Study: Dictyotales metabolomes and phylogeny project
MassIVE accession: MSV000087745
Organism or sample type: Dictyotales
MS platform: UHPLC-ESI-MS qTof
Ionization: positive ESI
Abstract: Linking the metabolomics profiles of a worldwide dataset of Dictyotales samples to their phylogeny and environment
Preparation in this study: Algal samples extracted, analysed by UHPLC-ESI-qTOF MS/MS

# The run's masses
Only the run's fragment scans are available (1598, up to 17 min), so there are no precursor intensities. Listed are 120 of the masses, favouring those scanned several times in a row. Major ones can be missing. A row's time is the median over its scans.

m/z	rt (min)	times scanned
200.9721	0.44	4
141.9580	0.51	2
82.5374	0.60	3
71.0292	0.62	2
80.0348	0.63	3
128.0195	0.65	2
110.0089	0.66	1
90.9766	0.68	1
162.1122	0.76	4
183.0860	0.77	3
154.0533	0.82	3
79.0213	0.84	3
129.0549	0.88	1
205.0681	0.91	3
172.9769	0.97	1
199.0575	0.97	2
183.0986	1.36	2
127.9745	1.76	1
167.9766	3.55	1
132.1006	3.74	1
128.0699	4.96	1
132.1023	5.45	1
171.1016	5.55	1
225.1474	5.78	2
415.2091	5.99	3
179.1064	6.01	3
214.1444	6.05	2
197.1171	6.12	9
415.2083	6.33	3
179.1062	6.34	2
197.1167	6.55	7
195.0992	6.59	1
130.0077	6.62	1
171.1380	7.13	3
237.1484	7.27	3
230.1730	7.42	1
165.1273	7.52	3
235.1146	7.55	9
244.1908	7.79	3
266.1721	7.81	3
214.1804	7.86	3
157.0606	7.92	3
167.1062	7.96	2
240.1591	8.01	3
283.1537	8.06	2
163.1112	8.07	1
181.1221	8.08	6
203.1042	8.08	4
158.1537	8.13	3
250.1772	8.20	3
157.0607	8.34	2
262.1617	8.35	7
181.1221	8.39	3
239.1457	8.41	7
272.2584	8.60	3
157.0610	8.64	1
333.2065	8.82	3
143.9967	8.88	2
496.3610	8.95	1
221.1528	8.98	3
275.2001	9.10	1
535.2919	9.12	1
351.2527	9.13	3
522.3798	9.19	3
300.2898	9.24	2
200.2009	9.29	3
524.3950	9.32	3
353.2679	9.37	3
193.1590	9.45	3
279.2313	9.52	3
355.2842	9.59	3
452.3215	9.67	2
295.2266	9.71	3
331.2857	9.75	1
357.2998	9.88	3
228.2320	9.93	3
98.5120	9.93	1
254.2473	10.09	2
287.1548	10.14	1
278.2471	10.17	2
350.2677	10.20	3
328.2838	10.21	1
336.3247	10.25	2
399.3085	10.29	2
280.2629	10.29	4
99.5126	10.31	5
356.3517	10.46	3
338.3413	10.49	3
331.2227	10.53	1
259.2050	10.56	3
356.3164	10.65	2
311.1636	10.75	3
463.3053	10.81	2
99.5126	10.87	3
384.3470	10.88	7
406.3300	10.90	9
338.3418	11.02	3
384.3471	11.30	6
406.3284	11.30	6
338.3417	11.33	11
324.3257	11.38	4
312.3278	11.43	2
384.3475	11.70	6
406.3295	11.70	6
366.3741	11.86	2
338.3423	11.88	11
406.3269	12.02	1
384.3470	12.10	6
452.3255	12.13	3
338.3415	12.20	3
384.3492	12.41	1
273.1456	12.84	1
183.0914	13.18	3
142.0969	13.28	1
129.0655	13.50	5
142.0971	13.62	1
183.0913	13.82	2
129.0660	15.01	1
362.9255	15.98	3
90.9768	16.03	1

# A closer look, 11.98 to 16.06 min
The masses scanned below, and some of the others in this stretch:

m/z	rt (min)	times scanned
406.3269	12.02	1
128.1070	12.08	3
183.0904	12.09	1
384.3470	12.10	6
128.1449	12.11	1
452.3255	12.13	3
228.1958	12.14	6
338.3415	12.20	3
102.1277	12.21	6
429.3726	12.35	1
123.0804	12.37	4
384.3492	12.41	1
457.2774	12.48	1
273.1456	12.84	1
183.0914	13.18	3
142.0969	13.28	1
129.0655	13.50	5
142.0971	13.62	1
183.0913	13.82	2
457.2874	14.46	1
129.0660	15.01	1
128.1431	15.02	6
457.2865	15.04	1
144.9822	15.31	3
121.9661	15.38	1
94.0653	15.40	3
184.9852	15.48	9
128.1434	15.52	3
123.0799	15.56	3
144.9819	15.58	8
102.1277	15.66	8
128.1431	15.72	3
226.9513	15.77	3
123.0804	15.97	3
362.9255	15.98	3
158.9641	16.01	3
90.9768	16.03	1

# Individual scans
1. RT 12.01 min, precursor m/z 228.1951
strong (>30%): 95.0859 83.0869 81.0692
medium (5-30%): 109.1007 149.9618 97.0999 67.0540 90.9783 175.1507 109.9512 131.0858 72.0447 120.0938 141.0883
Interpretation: Ion formula C13H26NO2+; adduct and structure open.

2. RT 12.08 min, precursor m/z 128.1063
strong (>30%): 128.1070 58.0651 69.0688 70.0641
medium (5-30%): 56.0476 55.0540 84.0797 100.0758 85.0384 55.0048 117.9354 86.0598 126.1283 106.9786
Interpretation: Tentative composition C7H14NO+.

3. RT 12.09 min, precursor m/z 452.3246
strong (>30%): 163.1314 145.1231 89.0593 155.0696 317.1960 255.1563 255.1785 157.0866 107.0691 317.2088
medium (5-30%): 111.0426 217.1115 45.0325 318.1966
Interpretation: Low-mass fragments fit 157.0866 C8H13O3+, 145.1231 C8H17O2+, 89.0593 C4H9O2+. Commonly read as 89.0593 (polyethylene glycol unit), though other structures fit. No confident formula. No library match.

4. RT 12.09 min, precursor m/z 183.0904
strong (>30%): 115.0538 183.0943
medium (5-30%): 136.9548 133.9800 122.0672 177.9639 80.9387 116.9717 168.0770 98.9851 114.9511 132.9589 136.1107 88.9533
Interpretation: Low-mass fragments fit 115.0538 C9H7+. No confident formula. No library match.

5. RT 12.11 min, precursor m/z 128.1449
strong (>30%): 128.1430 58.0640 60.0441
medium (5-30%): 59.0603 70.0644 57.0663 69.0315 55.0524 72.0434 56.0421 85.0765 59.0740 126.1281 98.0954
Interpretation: Ion C8H18N+, likely [M+H]+ of C8H17N; structure open.

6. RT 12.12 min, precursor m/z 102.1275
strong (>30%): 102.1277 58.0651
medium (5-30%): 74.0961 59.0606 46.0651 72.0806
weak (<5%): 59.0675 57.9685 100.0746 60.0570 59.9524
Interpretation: Likely Triethylamine, CCN(CC)CC (C6H15N, [M+H]+). Estimated probability 0.82. Class: Organonitrogen compounds.
Ranked candidates for C6H15N [M+H]+:
- Triethylamine, CCN(CC)CC: 0.82
- something else: 0.18
Peaks:
- m/z 46.0651 C2H8N+ loss of C4H8
- m/z 58.0651 C3H8N+ loss of C3H8
- m/z 72.0806 C4H10N+ loss of C2H6
- m/z 74.0961 C4H12N+ loss of C2H4
- m/z 102.1277 C6H16N+ precursor

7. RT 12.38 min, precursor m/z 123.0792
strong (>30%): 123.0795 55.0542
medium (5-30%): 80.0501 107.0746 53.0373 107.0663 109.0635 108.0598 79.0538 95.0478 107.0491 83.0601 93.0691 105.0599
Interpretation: Precursor loses C2H4 to 95.0478, CH2O to 93.0691. Low-mass fragments fit 93.0691 C7H9+, 83.0601 C4H7N2+, 80.0501 C5H6N+, 79.0538 C6H7+, 55.0542 C4H7+. No confident formula. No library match.

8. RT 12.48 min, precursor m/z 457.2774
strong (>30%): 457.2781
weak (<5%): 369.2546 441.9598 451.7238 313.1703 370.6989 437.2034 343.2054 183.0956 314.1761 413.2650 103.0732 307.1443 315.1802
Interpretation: Tentative composition C22H42NaO8+. A better scan would help confirm this.

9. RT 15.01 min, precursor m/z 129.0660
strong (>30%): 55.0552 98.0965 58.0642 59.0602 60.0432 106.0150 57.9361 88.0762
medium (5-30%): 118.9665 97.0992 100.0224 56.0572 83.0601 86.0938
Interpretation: Tentative composition C5H9N2O2+.

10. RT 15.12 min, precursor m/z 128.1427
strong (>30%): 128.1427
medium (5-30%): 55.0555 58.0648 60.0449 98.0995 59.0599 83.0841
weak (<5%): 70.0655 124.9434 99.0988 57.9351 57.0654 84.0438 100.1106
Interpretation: Ion formula C8H18N+; adduct and structure open. A better scan would help confirm this.

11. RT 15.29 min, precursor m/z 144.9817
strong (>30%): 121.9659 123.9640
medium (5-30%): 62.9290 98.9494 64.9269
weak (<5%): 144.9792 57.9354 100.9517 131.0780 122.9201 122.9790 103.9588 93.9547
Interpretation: Reads as inorganic or metal-containing ion. Estimated probability 0.80.

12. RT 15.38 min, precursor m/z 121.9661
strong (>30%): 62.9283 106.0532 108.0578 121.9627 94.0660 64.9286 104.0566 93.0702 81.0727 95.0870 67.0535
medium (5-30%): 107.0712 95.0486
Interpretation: No confident formula. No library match.

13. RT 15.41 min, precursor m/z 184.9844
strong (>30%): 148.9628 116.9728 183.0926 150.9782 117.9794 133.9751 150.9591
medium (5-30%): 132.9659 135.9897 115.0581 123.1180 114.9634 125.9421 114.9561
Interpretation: Tentative composition C3H6O7P+. Much of the strong signal is not assigned to this ion.

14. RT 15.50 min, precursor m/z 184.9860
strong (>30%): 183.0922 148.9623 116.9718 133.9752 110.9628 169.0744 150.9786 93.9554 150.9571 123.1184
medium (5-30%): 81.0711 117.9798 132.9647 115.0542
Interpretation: Reads as inorganic or metal-containing ion. Estimated probability 0.65.

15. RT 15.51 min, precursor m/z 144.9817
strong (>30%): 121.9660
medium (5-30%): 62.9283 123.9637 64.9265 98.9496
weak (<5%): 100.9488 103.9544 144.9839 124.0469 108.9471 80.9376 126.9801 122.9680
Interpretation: Reads as inorganic or metal-containing ion. Estimated probability 0.80.

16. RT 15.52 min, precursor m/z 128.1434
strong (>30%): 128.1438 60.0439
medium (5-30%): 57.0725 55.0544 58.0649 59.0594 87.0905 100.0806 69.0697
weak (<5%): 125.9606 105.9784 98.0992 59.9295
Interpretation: Ion formula C8H18N+; adduct and structure open. A better scan would help confirm this.

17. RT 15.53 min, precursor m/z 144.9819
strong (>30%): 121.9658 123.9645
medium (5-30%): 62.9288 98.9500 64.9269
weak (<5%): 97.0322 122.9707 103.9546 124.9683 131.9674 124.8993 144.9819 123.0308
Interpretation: Reads as inorganic or metal-containing ion. Estimated probability 0.80.

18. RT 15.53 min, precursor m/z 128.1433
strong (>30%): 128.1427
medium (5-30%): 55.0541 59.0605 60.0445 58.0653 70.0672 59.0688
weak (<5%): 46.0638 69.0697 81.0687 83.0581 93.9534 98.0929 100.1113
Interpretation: Ion formula C8H18N+; adduct and structure open. A better scan would help confirm this.

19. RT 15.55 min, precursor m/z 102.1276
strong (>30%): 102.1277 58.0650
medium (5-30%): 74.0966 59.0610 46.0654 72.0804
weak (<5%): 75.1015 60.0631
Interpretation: Likely Triethylamine, CCN(CC)CC (C6H15N, [M+H]+). Estimated probability 0.82. Class: Organonitrogen compounds.
Ranked candidates for C6H15N [M+H]+:
- Triethylamine, CCN(CC)CC: 0.82
- something else: 0.18
Peaks:
- m/z 46.0654 C2H8N+ loss of C4H8
- m/z 58.0650 C3H8N+ loss of C3H8
- m/z 72.0804 C4H10N+ loss of C2H6
- m/z 74.0966 C4H12N+ loss of C2H4
- m/z 102.1277 C6H16N+ precursor

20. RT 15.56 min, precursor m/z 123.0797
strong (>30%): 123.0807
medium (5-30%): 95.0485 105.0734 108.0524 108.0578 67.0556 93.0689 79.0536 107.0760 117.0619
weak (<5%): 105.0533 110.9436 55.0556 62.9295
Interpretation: Tentative composition C8H11O+.

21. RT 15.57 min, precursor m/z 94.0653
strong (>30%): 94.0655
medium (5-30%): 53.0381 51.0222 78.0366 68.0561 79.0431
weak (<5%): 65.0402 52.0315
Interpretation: Ion formula C6H8N+; adduct and structure open. A better scan would help confirm this. Estimated probability 0.96.
Peaks:
- m/z 51.0222 C4H3+ loss of C2H5N
- m/z 53.0381 C4H5+ loss of C2H3N
- m/z 94.0655 C6H8N+ precursor

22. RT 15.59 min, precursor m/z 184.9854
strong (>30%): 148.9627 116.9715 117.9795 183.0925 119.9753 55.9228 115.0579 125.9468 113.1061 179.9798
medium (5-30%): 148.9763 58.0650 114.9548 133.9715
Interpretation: Reads as inorganic or metal-containing ion. Estimated probability 0.65.

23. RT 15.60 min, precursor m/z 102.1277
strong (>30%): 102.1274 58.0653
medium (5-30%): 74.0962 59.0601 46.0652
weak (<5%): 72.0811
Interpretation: Likely Triethylamine, CCN(CC)CC (C6H15N, [M+H]+). Estimated probability 0.82. Class: Organonitrogen compounds.
Ranked candidates for C6H15N [M+H]+:
- Triethylamine, CCN(CC)CC: 0.82
- something else: 0.18
Peaks:
- m/z 46.0652 C2H8N+ loss of C4H8
- m/z 58.0653 C3H8N+ loss of C3H8
- m/z 72.0811 C4H10N+ loss of C2H6
- m/z 74.0962 C4H12N+ loss of C2H4
- m/z 102.1274 C6H16N+ precursor

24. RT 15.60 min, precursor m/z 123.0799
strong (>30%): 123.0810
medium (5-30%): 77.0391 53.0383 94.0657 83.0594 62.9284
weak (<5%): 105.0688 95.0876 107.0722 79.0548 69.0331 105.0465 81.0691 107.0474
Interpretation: Ion formula C8H11O+; adduct and structure open.

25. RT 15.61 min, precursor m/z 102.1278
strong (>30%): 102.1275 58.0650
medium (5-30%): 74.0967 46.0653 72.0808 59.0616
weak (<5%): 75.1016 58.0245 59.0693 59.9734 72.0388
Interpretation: Likely Triethylamine, CCN(CC)CC (C6H15N, [M+H]+). Estimated probability 0.82. Class: Organonitrogen compounds.
Ranked candidates for C6H15N [M+H]+:
- Triethylamine, CCN(CC)CC: 0.82
- something else: 0.18
Peaks:
- m/z 46.0653 C2H8N+ loss of C4H8
- m/z 58.0650 C3H8N+ loss of C3H8
- m/z 72.0808 C4H10N+ loss of C2H6
- m/z 74.0967 C4H12N+ loss of C2H4
- m/z 102.1275 C6H16N+ precursor

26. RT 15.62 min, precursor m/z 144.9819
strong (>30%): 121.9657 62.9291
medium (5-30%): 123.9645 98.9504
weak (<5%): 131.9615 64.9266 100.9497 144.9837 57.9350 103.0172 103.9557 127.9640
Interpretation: Reads as inorganic or metal-containing ion. Estimated probability 0.80.

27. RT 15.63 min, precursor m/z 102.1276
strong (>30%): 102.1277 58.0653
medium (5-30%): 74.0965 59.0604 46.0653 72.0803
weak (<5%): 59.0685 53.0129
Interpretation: Likely Triethylamine, CCN(CC)CC (C6H15N, [M+H]+). Estimated probability 0.82. Class: Organonitrogen compounds.
Ranked candidates for C6H15N [M+H]+:
- Triethylamine, CCN(CC)CC: 0.82
- something else: 0.18
Peaks:
- m/z 46.0653 C2H8N+ loss of C4H8
- m/z 58.0653 C3H8N+ loss of C3H8
- m/z 72.0803 C4H10N+ loss of C2H6
- m/z 74.0965 C4H12N+ loss of C2H4
- m/z 102.1277 C6H16N+ precursor

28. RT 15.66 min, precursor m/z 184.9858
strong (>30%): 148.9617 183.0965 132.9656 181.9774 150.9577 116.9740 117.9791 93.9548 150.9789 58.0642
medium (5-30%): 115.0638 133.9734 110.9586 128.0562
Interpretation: Reads as inorganic or metal-containing ion. Estimated probability 0.65.

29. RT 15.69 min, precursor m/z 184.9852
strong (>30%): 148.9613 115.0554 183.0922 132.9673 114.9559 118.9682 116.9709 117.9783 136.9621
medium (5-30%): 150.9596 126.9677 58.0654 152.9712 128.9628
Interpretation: Reads as inorganic or metal-containing ion. Estimated probability 0.65.

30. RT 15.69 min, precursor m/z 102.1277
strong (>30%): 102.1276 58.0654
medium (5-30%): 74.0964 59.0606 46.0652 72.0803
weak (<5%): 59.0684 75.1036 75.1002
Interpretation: Likely Triethylamine, CCN(CC)CC (C6H15N, [M+H]+). Estimated probability 0.82.
Ranked candidates for C6H15N [M+H]+:
- Triethylamine, CCN(CC)CC: 0.82
- something else: 0.18
Peaks:
- m/z 46.0652 C2H8N+ loss of C4H8
- m/z 58.0654 C3H8N+ loss of C3H8
- m/z 72.0803 C4H10N+ loss of C2H6
- m/z 74.0964 C4H12N+ loss of C2H4
- m/z 102.1276 C6H16N+ precursor

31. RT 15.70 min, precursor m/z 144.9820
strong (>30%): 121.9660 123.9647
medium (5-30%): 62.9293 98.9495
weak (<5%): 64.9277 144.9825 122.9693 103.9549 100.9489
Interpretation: Reads as inorganic or metal-containing ion. Estimated probability 0.80.

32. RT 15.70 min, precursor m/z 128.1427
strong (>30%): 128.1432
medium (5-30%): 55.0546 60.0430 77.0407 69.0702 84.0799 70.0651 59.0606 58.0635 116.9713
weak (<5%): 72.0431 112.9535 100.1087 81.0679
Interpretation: Ion formula C8H18N+; adduct and structure open. A better scan would help confirm this.

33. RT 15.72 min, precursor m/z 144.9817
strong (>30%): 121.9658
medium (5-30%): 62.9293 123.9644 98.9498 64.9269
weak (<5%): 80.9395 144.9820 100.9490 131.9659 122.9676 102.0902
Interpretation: Reads as inorganic or metal-containing ion. Estimated probability 0.80.

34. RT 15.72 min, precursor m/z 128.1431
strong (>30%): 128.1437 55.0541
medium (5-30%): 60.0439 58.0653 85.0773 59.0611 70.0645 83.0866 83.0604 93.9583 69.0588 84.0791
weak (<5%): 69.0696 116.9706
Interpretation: Ion formula C8H18N+; adduct and structure open. A better scan would help confirm this.

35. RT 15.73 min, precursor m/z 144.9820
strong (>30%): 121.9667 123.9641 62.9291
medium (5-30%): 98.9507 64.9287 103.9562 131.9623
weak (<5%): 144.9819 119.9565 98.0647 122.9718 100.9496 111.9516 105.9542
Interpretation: Reads as inorganic or metal-containing ion. Estimated probability 0.80.

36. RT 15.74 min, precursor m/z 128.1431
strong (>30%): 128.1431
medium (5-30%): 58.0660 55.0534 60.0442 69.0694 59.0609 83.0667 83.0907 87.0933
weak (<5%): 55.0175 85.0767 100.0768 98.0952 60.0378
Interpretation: Ion formula C8H18N+; adduct and structure open. A better scan would help confirm this.

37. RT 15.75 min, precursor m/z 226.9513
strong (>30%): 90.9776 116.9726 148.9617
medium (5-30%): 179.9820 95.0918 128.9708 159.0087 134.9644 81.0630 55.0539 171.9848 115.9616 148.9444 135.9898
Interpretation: Reads as salt cluster ion. Estimated probability 0.65.

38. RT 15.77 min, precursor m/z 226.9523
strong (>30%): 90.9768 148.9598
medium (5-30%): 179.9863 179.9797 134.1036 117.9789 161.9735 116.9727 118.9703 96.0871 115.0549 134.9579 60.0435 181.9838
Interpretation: Reads as salt cluster ion. Estimated probability 0.65.

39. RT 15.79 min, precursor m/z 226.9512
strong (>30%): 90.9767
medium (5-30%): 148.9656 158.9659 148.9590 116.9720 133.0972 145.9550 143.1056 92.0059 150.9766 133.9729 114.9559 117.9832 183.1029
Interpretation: Reads as salt cluster ion. Estimated probability 0.65.

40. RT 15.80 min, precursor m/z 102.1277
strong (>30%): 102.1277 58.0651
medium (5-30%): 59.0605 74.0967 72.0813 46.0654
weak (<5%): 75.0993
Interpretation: Likely Triethylamine, CCN(CC)CC (C6H15N, [M+H]+). Estimated probability 0.82. Class: Organonitrogen compounds.
Ranked candidates for C6H15N [M+H]+:
- Triethylamine, CCN(CC)CC: 0.82
- something else: 0.18
Peaks:
- m/z 46.0654 C2H8N+ loss of C4H8
- m/z 58.0651 C3H8N+ loss of C3H8
- m/z 72.0813 C4H10N+ loss of C2H6
- m/z 74.0967 C4H12N+ loss of C2H4
- m/z 102.1277 C6H16N+ precursor

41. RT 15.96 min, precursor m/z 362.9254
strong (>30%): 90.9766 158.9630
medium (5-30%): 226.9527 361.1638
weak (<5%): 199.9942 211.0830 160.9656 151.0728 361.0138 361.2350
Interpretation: Reads as salt cluster ion. Estimated probability 0.80.

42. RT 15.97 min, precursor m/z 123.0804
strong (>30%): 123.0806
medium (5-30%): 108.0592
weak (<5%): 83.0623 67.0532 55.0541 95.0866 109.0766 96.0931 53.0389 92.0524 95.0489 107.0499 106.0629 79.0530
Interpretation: Precursor loses CO to 95.0866, C2H4 to 95.0489. Low-mass fragments fit 109.0766 C6H9N2+, 107.0499 C7H7O+, 55.0541 C4H7+, 53.0389 C4H5+. No confident formula. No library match.

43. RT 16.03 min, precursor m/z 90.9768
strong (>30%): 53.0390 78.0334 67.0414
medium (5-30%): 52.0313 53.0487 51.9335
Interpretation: No confident formula. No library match.

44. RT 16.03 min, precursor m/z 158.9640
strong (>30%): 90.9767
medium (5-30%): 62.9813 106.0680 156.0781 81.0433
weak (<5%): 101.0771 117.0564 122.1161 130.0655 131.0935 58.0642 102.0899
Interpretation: Reads as salt cluster ion. Estimated probability 0.80.

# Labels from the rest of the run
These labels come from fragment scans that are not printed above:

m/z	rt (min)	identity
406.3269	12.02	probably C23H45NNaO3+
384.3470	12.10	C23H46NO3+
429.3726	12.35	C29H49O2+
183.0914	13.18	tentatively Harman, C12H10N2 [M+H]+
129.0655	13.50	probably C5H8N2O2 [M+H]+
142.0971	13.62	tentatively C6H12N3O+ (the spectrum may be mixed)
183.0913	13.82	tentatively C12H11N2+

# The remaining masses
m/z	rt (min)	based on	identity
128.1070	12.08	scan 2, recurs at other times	tentatively C7H14NO+ (perhaps background, or a peak's tail)
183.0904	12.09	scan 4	not assigned
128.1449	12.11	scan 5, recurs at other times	probably C8H17N [M+H]+ (perhaps background, or a peak's tail)
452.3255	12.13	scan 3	not assigned
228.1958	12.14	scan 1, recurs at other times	probably C13H26NO2+ (perhaps background, or a peak's tail)
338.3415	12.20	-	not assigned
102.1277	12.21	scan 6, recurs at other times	likely Triethylamine, C6H15N [M+H]+, usually a lab contaminant (perhaps background, or a peak's tail)
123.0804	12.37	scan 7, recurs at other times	not assigned (perhaps background, or a peak's tail)
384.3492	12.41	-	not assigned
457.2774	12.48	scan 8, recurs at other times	tentatively C22H42NaO8+ (perhaps background, or a peak's tail)
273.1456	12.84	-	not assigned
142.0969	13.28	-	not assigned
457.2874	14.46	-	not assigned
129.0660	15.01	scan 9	tentatively C5H9N2O2+
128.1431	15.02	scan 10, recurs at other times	probably C8H18N+ (perhaps background, or a peak's tail)
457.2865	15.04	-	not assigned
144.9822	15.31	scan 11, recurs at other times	probably an inorganic or metal-containing ion (perhaps background, or a peak's tail)
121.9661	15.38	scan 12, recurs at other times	not assigned (perhaps background, or a peak's tail)
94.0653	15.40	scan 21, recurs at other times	probably C6H8N+ (perhaps background, or a peak's tail)
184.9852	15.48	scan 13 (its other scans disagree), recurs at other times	tentatively C3H6O7P+ (the spectrum may be mixed) (perhaps background, or a peak's tail)
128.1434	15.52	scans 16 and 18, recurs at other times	probably C8H18N+ (perhaps background, or a peak's tail)
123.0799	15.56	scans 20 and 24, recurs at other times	tentatively C8H11O+ (perhaps background, or a peak's tail)
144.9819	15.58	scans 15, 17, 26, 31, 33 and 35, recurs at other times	probably an inorganic or metal-containing ion (perhaps background, or a peak's tail)
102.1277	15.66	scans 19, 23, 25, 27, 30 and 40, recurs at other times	likely Triethylamine, C6H15N [M+H]+, usually a lab contaminant (perhaps background, or a peak's tail)
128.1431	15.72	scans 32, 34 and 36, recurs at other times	probably C8H18N+ (perhaps background, or a peak's tail)
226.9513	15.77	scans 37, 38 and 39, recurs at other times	probably a salt cluster ion (perhaps background, or a peak's tail)
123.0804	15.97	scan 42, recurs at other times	not assigned (perhaps background, or a peak's tail)
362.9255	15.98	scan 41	probably a salt cluster ion
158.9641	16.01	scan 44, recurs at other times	probably a salt cluster ion (perhaps background, or a peak's tail)
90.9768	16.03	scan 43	not assigned